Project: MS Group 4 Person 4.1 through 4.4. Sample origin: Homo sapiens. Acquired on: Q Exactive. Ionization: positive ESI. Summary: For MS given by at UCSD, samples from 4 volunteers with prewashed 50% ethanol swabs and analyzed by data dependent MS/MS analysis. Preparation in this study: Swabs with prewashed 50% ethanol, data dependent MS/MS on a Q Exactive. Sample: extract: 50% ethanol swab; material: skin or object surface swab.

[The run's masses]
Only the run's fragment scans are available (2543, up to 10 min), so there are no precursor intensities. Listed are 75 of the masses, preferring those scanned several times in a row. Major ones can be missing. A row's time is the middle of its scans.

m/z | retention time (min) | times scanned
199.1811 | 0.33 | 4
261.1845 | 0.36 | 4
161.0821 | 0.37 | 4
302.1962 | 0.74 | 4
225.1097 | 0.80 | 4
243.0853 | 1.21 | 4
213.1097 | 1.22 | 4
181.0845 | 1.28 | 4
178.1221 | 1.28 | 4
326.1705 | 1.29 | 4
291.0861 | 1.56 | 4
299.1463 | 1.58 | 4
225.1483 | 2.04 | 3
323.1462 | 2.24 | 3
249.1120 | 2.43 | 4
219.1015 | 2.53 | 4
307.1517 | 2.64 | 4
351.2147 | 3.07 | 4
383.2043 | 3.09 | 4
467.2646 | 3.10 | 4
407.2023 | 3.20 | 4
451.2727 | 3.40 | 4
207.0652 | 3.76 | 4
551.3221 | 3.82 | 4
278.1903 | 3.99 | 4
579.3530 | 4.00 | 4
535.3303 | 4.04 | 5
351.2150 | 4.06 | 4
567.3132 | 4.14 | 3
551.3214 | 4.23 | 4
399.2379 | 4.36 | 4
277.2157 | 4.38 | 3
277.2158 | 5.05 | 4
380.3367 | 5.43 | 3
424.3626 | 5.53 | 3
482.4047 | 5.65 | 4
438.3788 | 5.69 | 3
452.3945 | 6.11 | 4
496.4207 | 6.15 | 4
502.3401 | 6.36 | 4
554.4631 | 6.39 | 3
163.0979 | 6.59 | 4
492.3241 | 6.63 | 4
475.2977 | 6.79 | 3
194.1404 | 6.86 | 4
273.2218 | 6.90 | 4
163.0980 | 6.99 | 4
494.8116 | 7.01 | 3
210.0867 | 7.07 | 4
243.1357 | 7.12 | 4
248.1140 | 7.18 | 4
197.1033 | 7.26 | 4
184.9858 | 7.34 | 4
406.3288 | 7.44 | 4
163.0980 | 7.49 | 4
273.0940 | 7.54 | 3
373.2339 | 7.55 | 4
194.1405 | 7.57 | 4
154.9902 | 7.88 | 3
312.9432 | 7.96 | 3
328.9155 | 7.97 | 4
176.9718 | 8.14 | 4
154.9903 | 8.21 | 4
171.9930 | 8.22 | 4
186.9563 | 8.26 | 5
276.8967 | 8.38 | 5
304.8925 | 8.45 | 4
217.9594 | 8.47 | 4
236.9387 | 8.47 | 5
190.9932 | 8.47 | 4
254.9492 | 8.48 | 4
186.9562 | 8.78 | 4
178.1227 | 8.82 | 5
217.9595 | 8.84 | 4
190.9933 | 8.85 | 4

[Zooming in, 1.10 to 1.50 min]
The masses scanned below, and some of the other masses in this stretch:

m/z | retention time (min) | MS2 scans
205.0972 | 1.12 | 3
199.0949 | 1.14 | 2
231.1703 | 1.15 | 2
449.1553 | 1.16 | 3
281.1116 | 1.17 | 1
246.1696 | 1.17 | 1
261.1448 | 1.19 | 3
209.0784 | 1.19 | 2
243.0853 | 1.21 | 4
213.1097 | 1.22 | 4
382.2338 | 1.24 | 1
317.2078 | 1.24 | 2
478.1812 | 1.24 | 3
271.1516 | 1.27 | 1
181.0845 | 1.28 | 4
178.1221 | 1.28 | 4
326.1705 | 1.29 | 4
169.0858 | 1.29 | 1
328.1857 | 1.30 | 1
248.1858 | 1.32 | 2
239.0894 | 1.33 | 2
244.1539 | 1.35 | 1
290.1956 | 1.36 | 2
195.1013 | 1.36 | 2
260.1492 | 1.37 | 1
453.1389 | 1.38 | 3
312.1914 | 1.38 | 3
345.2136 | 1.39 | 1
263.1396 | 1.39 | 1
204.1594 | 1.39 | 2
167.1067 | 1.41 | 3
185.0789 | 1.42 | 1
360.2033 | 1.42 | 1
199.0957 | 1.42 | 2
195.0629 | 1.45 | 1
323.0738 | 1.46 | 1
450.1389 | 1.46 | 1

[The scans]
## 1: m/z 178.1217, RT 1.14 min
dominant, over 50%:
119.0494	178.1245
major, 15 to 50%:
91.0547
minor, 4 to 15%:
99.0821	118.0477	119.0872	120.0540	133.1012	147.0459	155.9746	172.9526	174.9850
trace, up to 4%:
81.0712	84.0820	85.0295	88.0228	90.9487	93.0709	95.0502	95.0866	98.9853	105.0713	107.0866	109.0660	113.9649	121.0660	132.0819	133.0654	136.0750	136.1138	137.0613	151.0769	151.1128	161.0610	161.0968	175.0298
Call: Neutral losses: C3H9N to 119.0494. Fragments with one fitting formula: 133.1012 C10H13+, 91.0547 C7H7+. Possible markers: 91.0547 (benzyl or tropylium).

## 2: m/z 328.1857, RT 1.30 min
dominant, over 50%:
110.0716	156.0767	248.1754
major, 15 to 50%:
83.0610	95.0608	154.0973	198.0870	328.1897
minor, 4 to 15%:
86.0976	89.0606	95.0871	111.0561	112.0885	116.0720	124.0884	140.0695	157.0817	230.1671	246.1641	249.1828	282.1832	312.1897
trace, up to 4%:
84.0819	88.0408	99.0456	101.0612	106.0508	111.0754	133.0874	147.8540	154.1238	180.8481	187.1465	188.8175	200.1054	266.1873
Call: Fragments with one fitting formula: 156.0767 C6H10N3O2+, 154.0973 C7H12N3O+, 110.0716 C5H8N3+, 95.0608 C5H7N2+, 83.0610 C4H7N2+. Possible markers: 110.0716 (histidine immonium). Tentative formulas, best first: C15H26N3O5+ 0.38.

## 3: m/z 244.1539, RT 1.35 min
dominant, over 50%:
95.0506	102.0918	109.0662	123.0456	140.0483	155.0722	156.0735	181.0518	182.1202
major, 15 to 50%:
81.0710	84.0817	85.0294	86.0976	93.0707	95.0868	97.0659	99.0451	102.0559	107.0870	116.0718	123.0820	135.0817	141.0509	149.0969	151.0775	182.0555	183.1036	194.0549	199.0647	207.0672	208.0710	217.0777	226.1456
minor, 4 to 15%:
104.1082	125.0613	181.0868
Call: Ion formula C12H22NO4+; adduct and structure open.

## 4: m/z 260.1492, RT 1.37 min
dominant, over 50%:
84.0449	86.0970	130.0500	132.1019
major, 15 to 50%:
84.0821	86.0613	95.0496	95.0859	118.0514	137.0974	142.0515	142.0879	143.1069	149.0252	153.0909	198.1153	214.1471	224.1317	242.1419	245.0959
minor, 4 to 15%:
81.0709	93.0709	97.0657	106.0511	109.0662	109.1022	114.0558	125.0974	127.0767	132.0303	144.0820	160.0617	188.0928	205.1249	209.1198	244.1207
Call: Likely formula C12H21NO5 ([M+H]+, ion C12H22NO5+). (p = 0.94).
Fragment ions:
- 81.0709: C6H9+
- 84.0449: C4H6NO+
- 86.0970: C5H12N+
- 93.0709: C7H9+
- 95.0496: C6H7O+
- 95.0859: C7H11+
- 97.0657: C6H9O+
- 109.1022: C8H13+
- 114.0558: C5H8NO2+
- 130.0500: C5H8NO3+
- 132.1019: C6H14NO2+
- 143.1069: C8H15O2+
- 153.0909: C9H13O2+
- 188.0928: C8H14NO4+ (C4H8O lost)

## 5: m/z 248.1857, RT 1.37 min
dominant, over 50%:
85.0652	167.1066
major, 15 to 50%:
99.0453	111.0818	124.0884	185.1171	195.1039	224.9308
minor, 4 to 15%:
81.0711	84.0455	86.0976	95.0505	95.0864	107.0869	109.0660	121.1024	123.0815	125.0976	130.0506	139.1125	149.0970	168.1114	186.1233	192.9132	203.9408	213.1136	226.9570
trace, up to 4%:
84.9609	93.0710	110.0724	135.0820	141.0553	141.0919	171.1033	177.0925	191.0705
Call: Likely formula C12H22O4 ([M+NH4]+, ion C12H26NO4+). (p = 0.82).
Fragment ions:
- 85.0652: C5H9O+
- 95.0864: C7H11+
- 123.0815: C8H11O+
- 139.1125: C9H15O+
- 149.0970: C10H13O+
- 167.1066: C10H15O2+
- 185.1171: C10H17O3+

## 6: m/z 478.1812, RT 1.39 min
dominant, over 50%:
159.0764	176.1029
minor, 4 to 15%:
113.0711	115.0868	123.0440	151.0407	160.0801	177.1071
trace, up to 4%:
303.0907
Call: Fragments with one fitting formula: 159.0764 C6H11N2O3+, 123.0440 C7H7O2+, 115.0868 C5H11N2O+, 113.0711 C5H9N2O+.

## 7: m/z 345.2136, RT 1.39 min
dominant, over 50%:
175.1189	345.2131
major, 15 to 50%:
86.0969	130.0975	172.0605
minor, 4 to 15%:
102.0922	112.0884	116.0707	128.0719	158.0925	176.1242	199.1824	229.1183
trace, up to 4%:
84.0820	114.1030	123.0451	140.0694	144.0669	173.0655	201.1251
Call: Tentative formulas, best first: C15H29N4O5+ 0.55. Top candidate: [M+H]+ of C15H28N4O5. Assuming C15H29N4O5+: peaks explained: 229.1183 C10H17N2O4+, 175.1189 C6H15N4O2+, 172.0605 C7H10NO4+, 158.0925 C6H12N3O2+, 130.0975 C5H12N3O+, 116.0707 C5H10NO2+, 102.0922 C5H12NO+, 86.0969 C5H12N+.

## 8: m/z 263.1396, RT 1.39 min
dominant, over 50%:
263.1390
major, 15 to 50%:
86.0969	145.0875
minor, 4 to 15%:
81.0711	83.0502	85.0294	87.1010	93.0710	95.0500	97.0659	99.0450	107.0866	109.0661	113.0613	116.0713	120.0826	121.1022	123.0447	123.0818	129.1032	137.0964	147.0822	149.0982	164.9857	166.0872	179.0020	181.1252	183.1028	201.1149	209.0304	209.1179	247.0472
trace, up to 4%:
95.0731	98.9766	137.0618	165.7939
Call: Best ion formula, uncertain: C14H19N2O3+. This scan alone may not settle the call.

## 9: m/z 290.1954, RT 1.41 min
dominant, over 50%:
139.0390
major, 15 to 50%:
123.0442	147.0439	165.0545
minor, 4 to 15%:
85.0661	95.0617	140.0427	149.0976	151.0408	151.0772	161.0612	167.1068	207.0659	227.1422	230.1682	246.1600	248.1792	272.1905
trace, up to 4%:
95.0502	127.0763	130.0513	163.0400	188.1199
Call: Not annotated.

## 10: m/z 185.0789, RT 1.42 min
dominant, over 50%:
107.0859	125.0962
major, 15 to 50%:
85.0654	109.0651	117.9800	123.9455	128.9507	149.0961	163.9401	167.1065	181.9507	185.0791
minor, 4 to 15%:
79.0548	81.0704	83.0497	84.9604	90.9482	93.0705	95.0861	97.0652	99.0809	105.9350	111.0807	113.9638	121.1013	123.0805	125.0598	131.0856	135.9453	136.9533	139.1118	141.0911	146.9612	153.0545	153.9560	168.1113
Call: Fragments with one fitting formula: 153.0545 C8H9O3+, 123.0805 C8H11O+, 99.0809 C6H11O+, 85.0654 C5H9O+.

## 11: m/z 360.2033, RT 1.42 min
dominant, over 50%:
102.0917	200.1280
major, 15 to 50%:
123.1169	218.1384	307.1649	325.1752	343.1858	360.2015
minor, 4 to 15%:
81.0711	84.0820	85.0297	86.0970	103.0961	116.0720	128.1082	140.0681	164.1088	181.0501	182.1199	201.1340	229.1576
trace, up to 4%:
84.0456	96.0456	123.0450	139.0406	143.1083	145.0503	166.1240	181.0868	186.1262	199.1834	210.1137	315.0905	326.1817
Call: Best ion formula, uncertain: C17H30NO7+. This scan alone may not settle the call. (p = 0.60).
Fragment ions:
- 86.0970: C5H12N+
- 102.0917: C5H12NO+
- 123.1169: C9H15+
- 181.0501: C9H9O4+
- 200.1280: C10H18NO3+
- 218.1384: C10H20NO4+
- 360.2015: C17H30NO7+ precursor

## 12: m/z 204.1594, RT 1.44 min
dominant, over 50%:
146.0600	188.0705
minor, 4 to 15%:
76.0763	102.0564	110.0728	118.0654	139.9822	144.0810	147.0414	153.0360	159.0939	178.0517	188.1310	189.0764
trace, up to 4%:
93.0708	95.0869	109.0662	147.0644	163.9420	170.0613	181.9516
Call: Best ion formula, uncertain: C10H22NO3+. The call may need more than this one scan. Some main peaks are unassigned, so the spectrum may be mixed.

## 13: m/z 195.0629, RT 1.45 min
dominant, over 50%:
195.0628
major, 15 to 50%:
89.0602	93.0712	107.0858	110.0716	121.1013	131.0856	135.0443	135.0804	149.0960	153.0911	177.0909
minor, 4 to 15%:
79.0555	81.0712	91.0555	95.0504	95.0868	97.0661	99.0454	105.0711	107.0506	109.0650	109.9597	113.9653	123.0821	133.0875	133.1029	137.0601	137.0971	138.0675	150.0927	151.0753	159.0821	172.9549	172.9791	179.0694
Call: Ion formula C8H12NaO4+; adduct and structure open. This ion alone may not settle the call.

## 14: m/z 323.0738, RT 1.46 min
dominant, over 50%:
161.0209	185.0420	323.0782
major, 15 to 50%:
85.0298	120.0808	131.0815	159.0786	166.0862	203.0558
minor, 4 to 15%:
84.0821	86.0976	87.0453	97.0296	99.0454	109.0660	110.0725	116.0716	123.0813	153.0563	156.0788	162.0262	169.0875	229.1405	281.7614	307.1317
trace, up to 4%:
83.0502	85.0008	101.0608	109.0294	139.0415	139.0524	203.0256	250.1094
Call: Neutral losses: C6H10O5 to 161.0209. Fragments with one fitting formula: 131.0815 C5H11N2O2+, 120.0808 C8H10N+. Possible markers: 120.0808 (phenylalanine immonium).

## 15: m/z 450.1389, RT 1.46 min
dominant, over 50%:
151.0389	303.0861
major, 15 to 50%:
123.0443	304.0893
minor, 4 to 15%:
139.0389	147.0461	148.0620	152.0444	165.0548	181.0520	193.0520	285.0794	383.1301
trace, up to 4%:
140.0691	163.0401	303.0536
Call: Best ion formula, uncertain: C21H24NO10+. (p = 0.52).
Fragment ions:
- 123.0443: C7H7O2+
- 139.0389: C7H7O3+
- 151.0389: C8H7O3+
- 165.0548: C9H9O3+
- 303.0861: C16H15O6+

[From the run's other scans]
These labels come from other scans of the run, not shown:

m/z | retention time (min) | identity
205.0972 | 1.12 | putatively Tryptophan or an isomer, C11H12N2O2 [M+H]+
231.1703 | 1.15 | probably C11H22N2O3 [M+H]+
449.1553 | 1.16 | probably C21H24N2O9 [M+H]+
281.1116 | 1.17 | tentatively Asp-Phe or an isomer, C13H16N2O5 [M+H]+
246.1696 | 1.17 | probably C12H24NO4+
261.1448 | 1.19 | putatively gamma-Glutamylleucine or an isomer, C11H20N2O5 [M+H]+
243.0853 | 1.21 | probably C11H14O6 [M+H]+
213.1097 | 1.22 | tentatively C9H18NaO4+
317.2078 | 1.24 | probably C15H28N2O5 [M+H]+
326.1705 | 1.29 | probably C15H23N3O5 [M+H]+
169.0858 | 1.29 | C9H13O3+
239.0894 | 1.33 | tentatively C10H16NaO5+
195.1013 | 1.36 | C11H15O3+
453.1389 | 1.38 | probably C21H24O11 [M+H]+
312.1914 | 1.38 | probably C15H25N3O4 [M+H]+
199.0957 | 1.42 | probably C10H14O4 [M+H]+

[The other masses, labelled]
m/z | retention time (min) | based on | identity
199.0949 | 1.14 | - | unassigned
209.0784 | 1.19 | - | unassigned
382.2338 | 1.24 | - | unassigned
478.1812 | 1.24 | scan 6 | unassigned
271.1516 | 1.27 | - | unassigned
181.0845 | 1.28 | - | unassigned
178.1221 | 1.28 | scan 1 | unassigned
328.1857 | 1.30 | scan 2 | unassigned
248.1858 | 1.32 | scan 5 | probably C12H22O4 [M+NH4]+
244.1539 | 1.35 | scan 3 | probably C12H22NO4+
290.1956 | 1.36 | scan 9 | unassigned
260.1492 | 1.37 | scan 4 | probably C12H21NO5 [M+H]+
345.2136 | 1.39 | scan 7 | unassigned
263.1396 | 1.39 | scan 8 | tentatively C14H19N2O3+
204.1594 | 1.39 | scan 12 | tentatively C10H22NO3+ (the spectrum may be mixed)
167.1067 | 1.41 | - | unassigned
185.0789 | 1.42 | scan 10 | unassigned
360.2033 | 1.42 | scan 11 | tentatively C17H30NO7+
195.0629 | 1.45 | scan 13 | probably C8H12NaO4+
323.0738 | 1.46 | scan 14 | unassigned
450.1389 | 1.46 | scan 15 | tentatively C21H24NO10+